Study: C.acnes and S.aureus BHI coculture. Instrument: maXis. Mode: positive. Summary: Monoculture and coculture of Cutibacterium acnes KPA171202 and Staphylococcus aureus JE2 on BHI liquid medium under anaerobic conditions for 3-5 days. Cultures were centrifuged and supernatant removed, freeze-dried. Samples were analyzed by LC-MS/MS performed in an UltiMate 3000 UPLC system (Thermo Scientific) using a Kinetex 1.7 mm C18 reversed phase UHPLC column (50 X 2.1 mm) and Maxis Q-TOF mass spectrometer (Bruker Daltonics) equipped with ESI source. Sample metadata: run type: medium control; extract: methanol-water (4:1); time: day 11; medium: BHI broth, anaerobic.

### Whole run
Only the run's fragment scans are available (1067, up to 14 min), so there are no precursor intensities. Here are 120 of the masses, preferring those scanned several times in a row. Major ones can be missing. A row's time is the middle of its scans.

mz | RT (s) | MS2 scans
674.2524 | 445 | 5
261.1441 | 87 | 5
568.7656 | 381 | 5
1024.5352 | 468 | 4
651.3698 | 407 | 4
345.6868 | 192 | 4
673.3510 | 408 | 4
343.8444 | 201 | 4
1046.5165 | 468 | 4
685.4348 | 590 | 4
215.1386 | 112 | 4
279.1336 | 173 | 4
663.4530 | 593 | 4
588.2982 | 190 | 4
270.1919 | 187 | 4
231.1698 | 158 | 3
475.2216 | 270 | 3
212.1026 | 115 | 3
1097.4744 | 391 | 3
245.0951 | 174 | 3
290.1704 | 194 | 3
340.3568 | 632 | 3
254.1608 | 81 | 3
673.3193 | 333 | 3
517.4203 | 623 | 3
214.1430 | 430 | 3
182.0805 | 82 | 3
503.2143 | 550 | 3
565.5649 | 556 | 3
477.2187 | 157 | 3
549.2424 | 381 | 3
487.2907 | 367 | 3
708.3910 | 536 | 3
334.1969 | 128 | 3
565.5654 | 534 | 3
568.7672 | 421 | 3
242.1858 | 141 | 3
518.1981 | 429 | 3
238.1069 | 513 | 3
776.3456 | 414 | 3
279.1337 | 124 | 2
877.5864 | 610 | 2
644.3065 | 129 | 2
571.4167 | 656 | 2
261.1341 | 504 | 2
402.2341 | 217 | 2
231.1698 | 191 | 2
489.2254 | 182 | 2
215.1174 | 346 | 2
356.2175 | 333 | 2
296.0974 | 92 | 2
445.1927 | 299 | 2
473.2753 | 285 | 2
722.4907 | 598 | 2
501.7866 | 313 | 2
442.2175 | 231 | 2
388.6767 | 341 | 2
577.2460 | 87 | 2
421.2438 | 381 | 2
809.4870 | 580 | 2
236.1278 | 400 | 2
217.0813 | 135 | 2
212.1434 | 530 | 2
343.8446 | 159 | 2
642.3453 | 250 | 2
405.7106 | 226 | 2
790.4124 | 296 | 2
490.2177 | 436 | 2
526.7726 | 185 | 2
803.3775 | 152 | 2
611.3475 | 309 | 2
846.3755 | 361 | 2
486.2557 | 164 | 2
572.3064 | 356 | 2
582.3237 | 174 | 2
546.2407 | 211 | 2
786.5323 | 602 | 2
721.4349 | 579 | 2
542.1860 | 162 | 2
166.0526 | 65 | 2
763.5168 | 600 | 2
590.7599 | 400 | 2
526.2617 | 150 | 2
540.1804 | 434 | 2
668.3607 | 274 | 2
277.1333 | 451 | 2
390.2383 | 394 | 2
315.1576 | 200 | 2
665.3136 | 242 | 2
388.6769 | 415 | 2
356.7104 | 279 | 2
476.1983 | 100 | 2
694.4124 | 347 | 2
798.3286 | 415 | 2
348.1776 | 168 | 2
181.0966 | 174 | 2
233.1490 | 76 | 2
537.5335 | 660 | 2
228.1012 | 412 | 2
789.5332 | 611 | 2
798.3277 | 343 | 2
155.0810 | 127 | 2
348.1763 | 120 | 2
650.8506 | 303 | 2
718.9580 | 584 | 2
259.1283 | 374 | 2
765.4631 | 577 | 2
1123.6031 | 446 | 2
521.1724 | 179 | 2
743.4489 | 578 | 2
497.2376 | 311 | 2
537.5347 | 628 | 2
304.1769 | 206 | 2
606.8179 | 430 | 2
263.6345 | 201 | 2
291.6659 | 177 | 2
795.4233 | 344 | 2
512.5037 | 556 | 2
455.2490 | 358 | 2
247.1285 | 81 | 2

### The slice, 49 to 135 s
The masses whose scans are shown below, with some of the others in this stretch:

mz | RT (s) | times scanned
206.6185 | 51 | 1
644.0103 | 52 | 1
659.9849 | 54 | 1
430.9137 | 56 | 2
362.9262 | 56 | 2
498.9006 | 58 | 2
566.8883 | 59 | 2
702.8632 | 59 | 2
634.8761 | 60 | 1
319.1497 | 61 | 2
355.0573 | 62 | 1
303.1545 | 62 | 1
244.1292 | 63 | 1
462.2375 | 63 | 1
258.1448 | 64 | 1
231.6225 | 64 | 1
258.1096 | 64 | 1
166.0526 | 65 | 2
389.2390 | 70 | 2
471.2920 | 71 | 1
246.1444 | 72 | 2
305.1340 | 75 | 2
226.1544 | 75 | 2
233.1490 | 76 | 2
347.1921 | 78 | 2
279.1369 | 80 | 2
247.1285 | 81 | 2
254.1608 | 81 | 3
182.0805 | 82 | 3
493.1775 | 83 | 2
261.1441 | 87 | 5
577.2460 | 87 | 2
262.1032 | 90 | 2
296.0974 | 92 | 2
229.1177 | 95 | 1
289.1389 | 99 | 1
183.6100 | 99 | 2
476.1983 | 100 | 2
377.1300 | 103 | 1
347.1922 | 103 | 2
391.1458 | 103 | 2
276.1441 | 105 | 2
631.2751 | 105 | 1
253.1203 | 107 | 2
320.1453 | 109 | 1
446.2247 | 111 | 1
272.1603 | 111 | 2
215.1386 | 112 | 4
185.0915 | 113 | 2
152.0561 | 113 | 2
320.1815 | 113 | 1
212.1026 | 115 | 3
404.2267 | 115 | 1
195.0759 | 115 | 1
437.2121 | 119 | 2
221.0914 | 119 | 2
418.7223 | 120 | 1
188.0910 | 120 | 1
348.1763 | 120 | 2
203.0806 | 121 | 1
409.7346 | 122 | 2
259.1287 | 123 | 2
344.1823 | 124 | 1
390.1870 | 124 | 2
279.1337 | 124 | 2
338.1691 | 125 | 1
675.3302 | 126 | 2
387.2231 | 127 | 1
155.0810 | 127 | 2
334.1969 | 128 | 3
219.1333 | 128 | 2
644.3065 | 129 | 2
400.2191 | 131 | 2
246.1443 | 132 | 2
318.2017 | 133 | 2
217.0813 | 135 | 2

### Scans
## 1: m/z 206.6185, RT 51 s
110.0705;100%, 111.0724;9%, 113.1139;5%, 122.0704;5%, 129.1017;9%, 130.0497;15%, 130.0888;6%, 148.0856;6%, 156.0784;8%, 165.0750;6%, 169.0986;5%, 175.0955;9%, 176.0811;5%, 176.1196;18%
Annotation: No confident match or formula.

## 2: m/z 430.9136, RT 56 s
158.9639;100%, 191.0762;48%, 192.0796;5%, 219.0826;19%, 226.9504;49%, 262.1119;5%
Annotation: Reads as salt cluster ion.

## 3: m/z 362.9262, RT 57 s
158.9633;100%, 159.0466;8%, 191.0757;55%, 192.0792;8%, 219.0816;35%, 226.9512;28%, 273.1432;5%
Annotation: Reads as salt cluster ion.

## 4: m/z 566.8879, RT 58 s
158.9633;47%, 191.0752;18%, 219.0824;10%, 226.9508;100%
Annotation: Reads as salt cluster ion.

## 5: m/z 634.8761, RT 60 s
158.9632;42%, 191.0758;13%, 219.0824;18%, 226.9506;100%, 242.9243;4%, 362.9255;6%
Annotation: Reads as salt cluster ion.

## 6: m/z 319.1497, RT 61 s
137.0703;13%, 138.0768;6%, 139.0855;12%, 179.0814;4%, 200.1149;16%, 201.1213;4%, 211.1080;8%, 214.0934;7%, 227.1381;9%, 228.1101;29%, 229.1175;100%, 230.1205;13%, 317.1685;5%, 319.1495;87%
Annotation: Precursor loses C6H12O6 to 139.0855. Tentative formulas, best first: C13H23N2O7+, score 0.86. Top candidate: [M+H]+ of C13H22N2O7. Under C13H23N2O7+: assigned product ions: 229.1175 C10H17N2O4+, 227.1381 C11H19N2O3+, 139.0855 C7H11N2O+, 137.0703 C7H9N2O+.

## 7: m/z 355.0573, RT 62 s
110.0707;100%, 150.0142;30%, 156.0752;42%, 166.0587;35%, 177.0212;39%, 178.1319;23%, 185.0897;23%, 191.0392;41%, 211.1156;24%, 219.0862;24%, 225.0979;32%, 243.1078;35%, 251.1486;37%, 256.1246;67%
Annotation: Small ions: 110.0707 C5H8N3+.

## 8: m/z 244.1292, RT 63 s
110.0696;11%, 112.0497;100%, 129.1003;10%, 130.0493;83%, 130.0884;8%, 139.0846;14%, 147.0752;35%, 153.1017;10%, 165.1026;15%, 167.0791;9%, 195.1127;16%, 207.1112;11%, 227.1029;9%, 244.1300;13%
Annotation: Likely Pro-Gln, NC(=O)CCC(NC(=O)C1CCCN1)C(=O)O or a close isomer (C10H17N3O4, [M+H]+). Class: Carboxylic acids and derivatives. A better scan would help confirm this.
Possible structures for C10H17N3O4 [M+H]+ (probability): 0.41 Pro-Gln, NC(=O)CCC(NC(=O)C1CCCN1)C(=O)O | 0.59 something else
Peak formulas, by exact mass: 244.1300 precursor | 153.1017 C8H13N2O+ (C2H5NO3 lost) | 147.0752 C5H11N2O3+ (C5H7NO lost) | 130.0493 C5H8NO3+ | 112.0497 C4H6N3O+

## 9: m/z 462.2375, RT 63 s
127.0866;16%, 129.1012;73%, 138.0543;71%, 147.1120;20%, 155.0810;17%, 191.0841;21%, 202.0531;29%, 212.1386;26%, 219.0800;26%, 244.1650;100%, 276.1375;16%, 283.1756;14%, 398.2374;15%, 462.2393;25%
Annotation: Likely formula C19H35N5O6S ([M+H]+, ion C19H36N5O6S+). Class: Polypeptides.
Peak formulas, by exact mass: 462.2393 precursor | 398.2374 C18H32N5O5+ (CH4OS lost) | 283.1756 C13H23N4O3+ | 244.1650 C11H22N3O3+ | 219.0800 C16H11O+ | 212.1386 C10H18N3O2+ | 202.0531 C8H12NO3S+ | 155.0810 C7H11N2O2+ | 147.1120 C6H15N2O2+ | 138.0543 C7H8NO2+ | 129.1012 C6H13N2O+ | 127.0866 C6H11N2O+

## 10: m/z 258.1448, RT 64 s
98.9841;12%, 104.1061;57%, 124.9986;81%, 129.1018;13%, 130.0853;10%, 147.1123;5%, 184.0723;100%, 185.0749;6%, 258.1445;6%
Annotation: Precursor loses C5H7NO3 to 129.1018. Small ions: 129.1018 C6H13N2O+, 104.1061 C5H14NO+.

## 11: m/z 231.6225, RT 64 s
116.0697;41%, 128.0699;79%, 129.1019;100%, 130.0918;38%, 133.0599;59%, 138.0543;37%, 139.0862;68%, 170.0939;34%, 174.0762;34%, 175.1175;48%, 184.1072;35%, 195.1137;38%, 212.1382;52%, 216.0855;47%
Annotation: Unknown.

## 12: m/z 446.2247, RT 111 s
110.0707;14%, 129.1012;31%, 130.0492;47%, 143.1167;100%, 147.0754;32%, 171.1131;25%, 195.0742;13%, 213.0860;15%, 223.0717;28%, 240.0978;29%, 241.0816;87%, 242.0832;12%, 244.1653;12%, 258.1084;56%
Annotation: Likely formula C18H31N5O8 ([M+H]+, ion C18H32N5O8+).
Peak formulas, by exact mass: 244.1653 C11H22N3O3+ | 241.0816 C10H13N2O5+ | 213.0860 C9H13N2O4+ | 195.0742 C7H9N5O2+• | 147.0754 C5H11N2O3+ | 143.1167 C7H15N2O+ | 130.0492 C5H8NO3+ | 129.1012 C6H13N2O+ | 110.0707 C5H8N3+

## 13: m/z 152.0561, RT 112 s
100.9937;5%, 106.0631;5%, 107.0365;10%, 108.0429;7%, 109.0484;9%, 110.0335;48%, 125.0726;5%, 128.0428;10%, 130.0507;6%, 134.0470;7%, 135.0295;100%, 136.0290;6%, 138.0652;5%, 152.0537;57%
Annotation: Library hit: guanine; C5H5N5O; [M+H]+; c1nc2[nH]c(N)nc(=O)c2[nH]1. Compound class: Organoheterocyclic compounds > Imidazopyrimidines.
Peak formulas, by exact mass: 135.0295 C5H3N4O+ (NH3 lost) | 110.0335 C4H4N3O+ (CH2N2 lost)

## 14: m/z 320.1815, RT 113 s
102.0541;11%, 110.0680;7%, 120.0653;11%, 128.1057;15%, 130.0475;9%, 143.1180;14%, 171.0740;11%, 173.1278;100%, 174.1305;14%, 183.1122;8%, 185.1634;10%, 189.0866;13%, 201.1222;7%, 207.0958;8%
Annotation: Likely formula C13H25N3O6 ([M+H]+, ion C13H26N3O6+).
Possible structures for C13H25N3O6 [M+H]+ (probability): 0.06 Leu-Ser-Thr, CC(C)CC(N)C(=O)NC(CO)C(=O)NC(C(=O)O)C(C)O | 0.04 Ile-Ser-Thr, CCC(C)C(N)C(=O)NC(CO)C(=O)NC(C(=O)O)C(C)O | 0.03 Ser-Leu-Thr, CC(C)CC(NC(=O)C(N)CO)C(=O)NC(C(=O)O)C(C)O | 0.87 something else
Peak formulas, by exact mass: 207.0958 C7H15N2O5+ | 201.1222 C9H17N2O3+ | 189.0866 C7H13N2O4+ | 185.1634 C10H21N2O+ | 183.1122 C9H15N2O2+ | 173.1278 C8H17N2O2+ | 143.1180 C7H15N2O+ | 128.1057 C7H14NO+ | 120.0653 C4H10NO3+ | 102.0541 C4H8NO2+

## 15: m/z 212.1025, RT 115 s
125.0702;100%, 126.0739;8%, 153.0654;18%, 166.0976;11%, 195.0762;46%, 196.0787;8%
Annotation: Likely formula C9H13N3O3 ([M+H]+, ion C9H14N3O3+). Class: Carboxylic acids and derivatives.
Possible structures for C9H13N3O3 [M+H]+ (probability): 0.06 NC(=O)CC1NC(=O)C2CCCN2C1=O (in silico) | 0.04 2-amino-3-(4,6-dimethyl-2-oxopyrimidin-1-yl)propanoic acid, Cc1cc(C)n(CC(N)C(=O)O)c(=O)n1 | 0.90 something else
Peak formulas, by exact mass: 195.0762 C9H11N2O3+ (NH3 lost) | 166.0976 C8H12N3O+ (CH2O2 lost) | 153.0654 C7H9N2O2+ (C2H5NO lost) | 125.0702 C6H9N2O+ (C3H5NO2 lost)

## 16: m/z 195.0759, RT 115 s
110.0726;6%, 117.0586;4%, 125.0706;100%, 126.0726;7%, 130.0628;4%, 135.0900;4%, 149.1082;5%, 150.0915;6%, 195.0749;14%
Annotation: Elutes with scan 15, and together they fit one molecule, C9H13N3O3, as [M+H]+ there and [M+H-NH3]+ here. That would make the ion C9H11N2O3+.
Peak formulas, by exact mass: 195.0749 precursor | 125.0706 C6H9N2O+ (C3H2O2 lost)

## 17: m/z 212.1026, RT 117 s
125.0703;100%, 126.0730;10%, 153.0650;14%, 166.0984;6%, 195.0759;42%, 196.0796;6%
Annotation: Likely formula C9H13N3O3 ([M+H]+, ion C9H14N3O3+). Class: Carboxylic acids and derivatives.
Possible structures for C9H13N3O3 [M+H]+ (probability): 0.06 NC(=O)CC1NC(=O)C2CCCN2C1=O (in silico) | 0.04 2-amino-3-(4,6-dimethyl-2-oxopyrimidin-1-yl)propanoic acid, Cc1cc(C)n(CC(N)C(=O)O)c(=O)n1 | 0.90 something else
Peak formulas, by exact mass: 195.0759 C9H11N2O3+ (NH3 lost) | 153.0650 C7H9N2O2+ (C2H5NO lost) | 125.0703 C6H9N2O+ (C3H5NO2 lost)

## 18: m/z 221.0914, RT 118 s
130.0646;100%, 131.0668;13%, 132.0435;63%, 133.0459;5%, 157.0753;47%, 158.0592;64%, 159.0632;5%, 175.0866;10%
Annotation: Likely formula C11H12N2O3 ([M+H]+, ion C11H13N2O3+). Class: Indoles and derivatives.
Possible structures for C11H12N2O3 [M+H]+ (probability): 0.39 Oxindolylalanine, NC(CC1C(=O)Nc2ccccc21)C(=O)O | 0.05 2-amino-3-(3-hydroxyindol-3-yl)propanoic acid, NC(CC1(O)C=Nc2ccccc21)C(=O)O | 0.04 2-(3-amino-2-oxo-3,4-dihydro-1H-quinolin-4-yl)acetic acid, NC1C(=O)Nc2ccccc2C1CC(=O)O | 0.03 NC1CC2(O)C(O)c3ccccc3N2C1=O (in silico) | 0.49 something else
Peak formulas, by exact mass: 175.0866 C10H11N2O+ (CH2O2 lost) | 158.0592 C10H8NO+ (CH5NO2 lost) | 157.0753 C10H9N2+ (CH2O2 + H2O lost) | 132.0435 C8H6NO+ (C3H7NO2 lost) | 130.0646 C9H8N+ (C2H5NO3 lost)

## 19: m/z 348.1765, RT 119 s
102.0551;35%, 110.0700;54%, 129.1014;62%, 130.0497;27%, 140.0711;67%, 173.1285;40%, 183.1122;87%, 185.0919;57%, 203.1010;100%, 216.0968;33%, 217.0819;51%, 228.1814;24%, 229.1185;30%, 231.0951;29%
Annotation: Likely formula C14H25N3O7 ([M+H]+, ion C14H26N3O7+).
Peak formulas, by exact mass: 216.0968 C8H14N3O4+ | 203.1010 C8H15N2O4+ | 185.0919 C8H13N2O3+ | 183.1122 C9H15N2O2+ | 173.1285 C8H17N2O2+ | 130.0497 C5H8NO3+ | 129.1014 C6H13N2O+ | 110.0700 C5H8N3+ | 102.0551 C4H8NO2+

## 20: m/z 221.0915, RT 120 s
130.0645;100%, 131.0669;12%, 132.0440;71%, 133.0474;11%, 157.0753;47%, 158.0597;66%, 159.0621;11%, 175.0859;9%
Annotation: Likely formula C11H12N2O3 ([M+H]+, ion C11H13N2O3+). Class: Indoles and derivatives.
Possible structures for C11H12N2O3 [M+H]+ (probability): 0.39 Oxindolylalanine, NC(CC1C(=O)Nc2ccccc21)C(=O)O | 0.05 2-amino-3-(3-hydroxyindol-3-yl)propanoic acid, NC(CC1(O)C=Nc2ccccc21)C(=O)O | 0.04 2-(3-amino-2-oxo-3,4-dihydro-1H-quinolin-4-yl)acetic acid, NC1C(=O)Nc2ccccc2C1CC(=O)O | 0.03 NC1CC2(O)C(O)c3ccccc3N2C1=O (in silico) | 0.49 something else
Peak formulas, by exact mass: 175.0859 C10H11N2O+ (CH2O2 lost) | 158.0597 C10H8NO+ (CH5NO2 lost) | 157.0753 C10H9N2+ (CH2O2 + H2O lost) | 132.0440 C8H6NO+ (C3H7NO2 lost) | 130.0645 C9H8N+ (C2H5NO3 lost)

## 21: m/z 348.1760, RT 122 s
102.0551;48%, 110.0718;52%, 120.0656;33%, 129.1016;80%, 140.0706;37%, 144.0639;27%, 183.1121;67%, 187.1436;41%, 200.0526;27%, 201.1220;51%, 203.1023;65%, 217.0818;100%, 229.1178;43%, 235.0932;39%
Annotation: Likely formula C14H25N3O7 ([M+H]+, ion C14H26N3O7+).
Peak formulas, by exact mass: 235.0932 C11H13N3O3+• | 229.1178 C10H17N2O4+ | 217.0818 C8H13N2O5+ | 203.1023 C8H15N2O4+ | 201.1220 C9H17N2O3+ | 187.1436 C9H19N2O2+ | 183.1121 C9H15N2O2+ | 144.0639 C6H10NO3+ | 140.0706 C7H10NO2+ | 129.1016 C6H13N2O+ | 120.0656 C4H10NO3+ | 102.0551 C4H8NO2+

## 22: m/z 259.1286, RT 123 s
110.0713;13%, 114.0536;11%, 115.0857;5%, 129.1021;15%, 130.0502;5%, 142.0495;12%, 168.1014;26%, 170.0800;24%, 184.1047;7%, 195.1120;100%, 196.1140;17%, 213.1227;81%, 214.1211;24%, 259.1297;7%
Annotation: Best ion formula, uncertain: C11H19N2O5+.
Peak formulas, by exact mass: 259.1297 precursor | 213.1227 C10H17N2O3+ (CH2O2 lost) | 195.1120 C10H15N2O2+ (CH2O2 + H2O lost) | 170.0800 C8H12NO3+ (C3H7NO2 lost) | 168.1014 C9H14NO2+ (C2H5NO3 lost) | 142.0495 C6H8NO3+ | 130.0502 C5H8NO3+ | 129.1021 C6H13N2O+ | 115.0857 C5H11N2O+ | 114.0536 C5H8NO2+

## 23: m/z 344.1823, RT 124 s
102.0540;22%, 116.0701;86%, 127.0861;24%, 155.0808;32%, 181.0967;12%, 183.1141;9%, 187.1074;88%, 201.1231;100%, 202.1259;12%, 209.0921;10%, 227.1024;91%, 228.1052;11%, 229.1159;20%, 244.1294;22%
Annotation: Best ion formula, uncertain: C15H26N3O6+.
Peak formulas, by exact mass: 227.1024 C10H15N2O4+ | 201.1231 C9H17N2O3+ | 187.1074 C8H15N2O3+ | 181.0967 C9H13N2O2+ | 155.0808 C7H11N2O2+ | 127.0861 C6H11N2O+ | 116.0701 C5H10NO2+ | 102.0540 C4H8NO2+

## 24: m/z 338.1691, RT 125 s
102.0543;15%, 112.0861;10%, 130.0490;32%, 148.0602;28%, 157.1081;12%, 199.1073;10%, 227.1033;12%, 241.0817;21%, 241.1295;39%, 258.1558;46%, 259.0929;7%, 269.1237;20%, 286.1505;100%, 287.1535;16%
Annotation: Small ions: 130.0490 C5H8NO3+, 112.0861 C5H10N3+, 102.0543 C4H8NO2+.

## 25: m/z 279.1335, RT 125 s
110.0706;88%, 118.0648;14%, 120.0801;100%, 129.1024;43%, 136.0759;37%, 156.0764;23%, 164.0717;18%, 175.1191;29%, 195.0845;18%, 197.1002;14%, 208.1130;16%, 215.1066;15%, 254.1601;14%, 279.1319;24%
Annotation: Small ions: 120.0801 C8H10N+, 118.0648 C8H8N+, 110.0706 C5H8N3+.

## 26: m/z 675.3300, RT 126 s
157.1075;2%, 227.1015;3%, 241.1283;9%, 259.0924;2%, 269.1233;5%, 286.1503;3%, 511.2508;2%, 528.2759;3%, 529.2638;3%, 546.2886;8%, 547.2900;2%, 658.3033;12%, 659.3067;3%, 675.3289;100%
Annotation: Likely formula C27H46N8O12 ([M+H]+, ion C27H47N8O12+). Class: Polypeptides.
Possible structures for C27H46N8O12 [M+H]+ (probability): 0.16 CC(C)CC(NC(=O)C(CCC(=O)O)NC(=O)C(N)CCCN=C(N)N)C(=O)NC(CCC(=O)O)C(=O)NC(CCC(=O)O)C(=O)O | 0.05 CCC(C)C(NC(=O)C(CCC(=O)O)NC(=O)C(N)CCCNC(=N)N)C(=O)NC(CCC(=O)O)C(=O)NC(CCC(=O)O)C(=O)O (in silico) | 0.79 something else
Peak formulas, by exact mass: 675.3289 precursor | 658.3033 C27H44N7O12+ (NH3 lost) | 286.1503 C11H20N5O4+ | 269.1233 C11H17N4O4+ | 241.1283 C10H17N4O3+ | 227.1015 C10H15N2O4+ | 157.1075 C6H13N4O+

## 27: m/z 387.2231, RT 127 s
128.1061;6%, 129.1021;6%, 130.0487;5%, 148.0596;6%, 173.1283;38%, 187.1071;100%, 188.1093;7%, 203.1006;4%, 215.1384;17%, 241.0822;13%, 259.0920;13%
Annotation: Likely formula C17H30N4O6 ([M+H]+, ion C17H31N4O6+).
Possible structures for C17H30N4O6 [M+H]+ (probability): 0.08 CCC(C)C(NC(=O)C(N)CO)C(=O)N1CCCC1C(=O)NC(C)C(=O)O (in silico) | 0.07 CC(C)CC(NC(=O)C(N)CO)C(=O)N1CCCC1C(=O)NC(C)C(=O)O (in silico) | 0.03 CC(NC(=O)C1CCCN1C(=O)C(NC(=O)C(N)C(C)O)C(C)C)C(=O)O (in silico) | 0.82 something else
Peak formulas, by exact mass: 259.0920 C10H15N2O6+ | 215.1384 C10H19N2O3+ | 187.1071 C8H15N2O3+ | 173.1283 C8H17N2O2+ | 148.0596 C5H10NO4+ | 130.0487 C5H8NO3+ | 129.1021 C6H13N2O+ | 128.1061 C7H14NO+

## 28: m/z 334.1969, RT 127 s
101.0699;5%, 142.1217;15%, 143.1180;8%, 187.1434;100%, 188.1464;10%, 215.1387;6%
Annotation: Likely formula C14H27N3O6 ([M+H]+, ion C14H28N3O6+). Class: Polypeptides.
Possible structures for C14H27N3O6 [M+H]+ (probability): 0.10 Leu-Thr-Thr, CC(C)CC(N)C(=O)NC(C(=O)NC(C(=O)O)C(C)O)C(C)O | 0.04 Ile-Thr-Thr, CCC(C)C(N)C(=O)NC(C(=O)NC(C(=O)O)C(C)O)C(C)O | 0.04 Thr-Ile-Thr, CCC(C)C(NC(=O)C(N)C(C)O)C(=O)NC(C(=O)O)C(C)O | 0.82 something else
Peak formulas, by exact mass: 215.1387 C10H19N2O3+ | 187.1434 C9H19N2O2+ | 143.1180 C7H15N2O+ | 142.1217 C8H16NO+ | 101.0699 C4H9N2O+

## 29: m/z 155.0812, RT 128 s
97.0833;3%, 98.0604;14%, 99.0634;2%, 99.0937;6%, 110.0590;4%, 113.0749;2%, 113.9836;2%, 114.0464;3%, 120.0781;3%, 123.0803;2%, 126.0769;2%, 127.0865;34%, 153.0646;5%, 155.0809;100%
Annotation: [M+H]+ of C7H10N2O2; a weak lead is Cyclo-prolylglycine, O=C1NCC(=O)N2CCCC12 or something close to it. A better scan would help confirm this.
Peak formulas, by exact mass: 155.0809 precursor | 127.0865 C6H11N2O+ (CO lost) | 110.0590 C6H8NO+ (CH3NO lost) | 98.0604 C5H8NO+ (C2H3NO lost)

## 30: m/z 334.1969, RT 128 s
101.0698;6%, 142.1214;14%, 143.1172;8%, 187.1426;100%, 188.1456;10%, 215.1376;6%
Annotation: Likely formula C14H27N3O6 ([M+H]+, ion C14H28N3O6+). Class: Polypeptides.
Possible structures for C14H27N3O6 [M+H]+ (probability): 0.10 Leu-Thr-Thr, CC(C)CC(N)C(=O)NC(C(=O)NC(C(=O)O)C(C)O)C(C)O | 0.04 Ile-Thr-Thr, CCC(C)C(N)C(=O)NC(C(=O)NC(C(=O)O)C(C)O)C(C)O | 0.04 Thr-Ile-Thr, CCC(C)C(NC(=O)C(N)C(C)O)C(=O)NC(C(=O)O)C(C)O | 0.82 something else
Peak formulas, by exact mass: 215.1376 C10H19N2O3+ | 187.1426 C9H19N2O2+ | 143.1172 C7H15N2O+ | 142.1214 C8H16NO+ | 101.0698 C4H9N2O+

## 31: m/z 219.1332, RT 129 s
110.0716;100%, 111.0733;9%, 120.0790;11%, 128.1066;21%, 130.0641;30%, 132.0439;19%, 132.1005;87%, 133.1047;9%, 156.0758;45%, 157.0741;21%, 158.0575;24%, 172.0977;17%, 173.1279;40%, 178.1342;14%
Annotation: Composition C9H19N2O4+; not identified further. Class: Carboxylic acids and derivatives. May be an in-source fragment.
Peak formulas, by exact mass: 173.1279 C8H17N2O2+ (CH2O2 lost) | 132.1005 C6H14NO2+ (C3H5NO2 lost) | 130.0641 C9H8N+ | 128.1066 C7H14NO+ (C2H5NO3 lost)

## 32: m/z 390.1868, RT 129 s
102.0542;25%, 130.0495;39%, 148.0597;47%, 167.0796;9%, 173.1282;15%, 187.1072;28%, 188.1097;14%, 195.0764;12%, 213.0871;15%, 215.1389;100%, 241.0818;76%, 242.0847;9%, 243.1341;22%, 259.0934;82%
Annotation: Likely formula C16H27N3O8 ([M+H]+, ion C16H28N3O8+). Class: Polypeptides.
Possible structures for C16H27N3O8 [M+H]+ (probability): 0.08 Ile-Glu-Glu, CCC(C)C(N)C(=O)NC(CCC(=O)O)C(=O)NC(CCC(=O)O)C(=O)O | 0.08 Leu-Glu-Glu, CC(C)CC(N)C(=O)NC(CCC(=O)O)C(=O)NC(CCC(=O)O)C(=O)O | 0.84 something else
Peak formulas, by exact mass: 259.0934 C13H13N3O3+• | 241.0818 C10H13N2O5+ | 215.1389 C10H19N2O3+ | 195.0764 C9H11N2O3+ | 187.1072 C8H15N2O3+ | 173.1282 C8H17N2O2+ | 148.0597 C5H10NO4+ | 130.0495 C5H8NO3+ | 102.0542 C4H8NO2+

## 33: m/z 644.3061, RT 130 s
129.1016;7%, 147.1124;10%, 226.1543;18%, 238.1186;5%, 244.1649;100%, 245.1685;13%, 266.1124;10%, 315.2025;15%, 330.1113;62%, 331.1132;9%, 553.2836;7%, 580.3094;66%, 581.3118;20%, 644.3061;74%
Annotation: Best ion formula, uncertain: C27H46N7O9S+.
Peak formulas, by exact mass: 644.3061 precursor | 553.2836 C26H41N4O9+ (CH5N3S lost) | 266.1124 C12H16N3O4+ | 244.1649 C11H22N3O3+ | 226.1543 C11H20N3O2+ | 147.1124 C6H15N2O2+ | 129.1016 C6H13N2O+

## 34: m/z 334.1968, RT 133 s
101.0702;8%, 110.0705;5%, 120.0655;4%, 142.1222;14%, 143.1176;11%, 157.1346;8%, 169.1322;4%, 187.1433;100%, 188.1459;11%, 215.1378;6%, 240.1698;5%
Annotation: Likely formula C14H27N3O6 ([M+H]+, ion C14H28N3O6+). Class: Polypeptides.
Possible structures for C14H27N3O6 [M+H]+ (probability): 0.10 Leu-Thr-Thr, CC(C)CC(N)C(=O)NC(C(=O)NC(C(=O)O)C(C)O)C(C)O | 0.04 Ile-Thr-Thr, CCC(C)C(N)C(=O)NC(C(=O)NC(C(=O)O)C(C)O)C(C)O | 0.04 Thr-Ile-Thr, CCC(C)C(NC(=O)C(N)C(C)O)C(=O)NC(C(=O)O)C(C)O | 0.82 something else
Peak formulas, by exact mass: 240.1698 C12H22N3O2+ (C2H6O4 lost) | 215.1378 C10H19N2O3+ | 187.1433 C9H19N2O2+ | 169.1322 C9H17N2O+ | 143.1176 C7H15N2O+ | 142.1222 C8H16NO+ | 120.0655 C4H10NO3+ | 110.0705 C5H8N3+ | 101.0702 C4H9N2O+

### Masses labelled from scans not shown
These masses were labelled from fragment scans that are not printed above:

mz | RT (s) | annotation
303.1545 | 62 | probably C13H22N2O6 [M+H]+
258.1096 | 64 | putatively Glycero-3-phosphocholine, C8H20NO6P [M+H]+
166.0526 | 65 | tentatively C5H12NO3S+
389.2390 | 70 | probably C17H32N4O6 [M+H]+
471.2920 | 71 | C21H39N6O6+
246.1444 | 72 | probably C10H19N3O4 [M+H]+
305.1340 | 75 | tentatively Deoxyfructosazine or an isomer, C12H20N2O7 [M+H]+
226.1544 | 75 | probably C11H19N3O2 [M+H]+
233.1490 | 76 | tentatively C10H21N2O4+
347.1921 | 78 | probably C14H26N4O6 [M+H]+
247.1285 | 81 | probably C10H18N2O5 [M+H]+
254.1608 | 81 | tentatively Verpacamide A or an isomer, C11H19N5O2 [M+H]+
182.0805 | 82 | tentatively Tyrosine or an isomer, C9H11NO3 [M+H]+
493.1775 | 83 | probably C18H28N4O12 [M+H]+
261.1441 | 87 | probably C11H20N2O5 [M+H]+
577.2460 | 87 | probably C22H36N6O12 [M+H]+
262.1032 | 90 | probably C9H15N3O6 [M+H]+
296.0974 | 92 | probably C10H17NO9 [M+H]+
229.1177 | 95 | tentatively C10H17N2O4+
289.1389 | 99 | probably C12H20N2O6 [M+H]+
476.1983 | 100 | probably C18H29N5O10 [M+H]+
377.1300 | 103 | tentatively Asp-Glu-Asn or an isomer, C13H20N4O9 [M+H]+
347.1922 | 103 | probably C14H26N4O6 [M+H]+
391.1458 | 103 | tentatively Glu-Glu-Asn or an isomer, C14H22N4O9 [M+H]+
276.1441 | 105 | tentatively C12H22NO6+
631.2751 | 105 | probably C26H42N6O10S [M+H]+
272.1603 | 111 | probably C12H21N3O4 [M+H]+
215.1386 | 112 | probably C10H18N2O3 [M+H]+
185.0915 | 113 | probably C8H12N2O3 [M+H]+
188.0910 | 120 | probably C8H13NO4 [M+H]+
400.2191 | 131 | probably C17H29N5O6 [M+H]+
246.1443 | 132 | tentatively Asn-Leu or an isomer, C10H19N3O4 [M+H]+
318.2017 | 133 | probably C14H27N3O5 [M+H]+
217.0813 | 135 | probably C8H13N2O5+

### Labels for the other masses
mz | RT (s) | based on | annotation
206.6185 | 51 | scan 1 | no label
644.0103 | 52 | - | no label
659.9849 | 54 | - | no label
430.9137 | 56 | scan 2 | probably a salt cluster ion
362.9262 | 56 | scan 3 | probably a salt cluster ion
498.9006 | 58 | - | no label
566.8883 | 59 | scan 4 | probably a salt cluster ion
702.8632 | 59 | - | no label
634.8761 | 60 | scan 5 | probably a salt cluster ion
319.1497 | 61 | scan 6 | no label
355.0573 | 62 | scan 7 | no label
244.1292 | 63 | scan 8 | likely Pro-Gln or an isomer, C10H17N3O4 [M+H]+
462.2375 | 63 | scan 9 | probably C19H35N5O6S [M+H]+
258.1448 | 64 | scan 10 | no label
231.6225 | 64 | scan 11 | no label
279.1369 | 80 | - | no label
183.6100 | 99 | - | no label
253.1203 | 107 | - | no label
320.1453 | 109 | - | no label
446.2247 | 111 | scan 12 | probably C18H31N5O8 [M+H]+
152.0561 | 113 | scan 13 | putatively guanine, C5H5N5O [M+H]+
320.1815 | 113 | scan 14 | probably C13H25N3O6 [M+H]+
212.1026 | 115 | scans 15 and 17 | probably C9H13N3O3 [M+H]+
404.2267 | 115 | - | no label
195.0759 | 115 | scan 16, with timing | probably [M+H-NH3]+ of the molecule that gives 212.1026 (C9H13N3O3)
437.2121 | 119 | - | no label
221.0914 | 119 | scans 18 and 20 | probably C11H12N2O3 [M+H]+
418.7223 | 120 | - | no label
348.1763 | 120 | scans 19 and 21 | probably C14H25N3O7 [M+H]+
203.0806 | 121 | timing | probably [M+H-H2O]+ of the molecule that gives 221.0914 (C11H12N2O3)
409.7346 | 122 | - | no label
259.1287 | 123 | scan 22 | tentatively C11H19N2O5+
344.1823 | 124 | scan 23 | tentatively C15H26N3O6+
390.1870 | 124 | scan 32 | probably C16H27N3O8 [M+H]+
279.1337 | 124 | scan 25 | no label
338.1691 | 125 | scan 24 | no label
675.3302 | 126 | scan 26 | probably C27H46N8O12 [M+H]+
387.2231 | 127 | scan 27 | probably C17H30N4O6 [M+H]+
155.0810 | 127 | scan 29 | tentatively Cyclo-prolylglycine or an isomer, C7H10N2O2 [M+H]+
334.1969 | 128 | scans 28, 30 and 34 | probably C14H27N3O6 [M+H]+
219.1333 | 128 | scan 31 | C9H19N2O4+
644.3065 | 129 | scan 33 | tentatively C27H46N7O9S+

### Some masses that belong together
- At 115 s, 2 masses probably come from one molecule, C9H13N3O3: 212.1026 [M+H]+ and 195.0759 [M+H-NH3]+.
- At 119 s, 2 masses probably come from one molecule, C11H12N2O3: 221.0914 [M+H]+ and 203.0806 [M+H-H2O]+.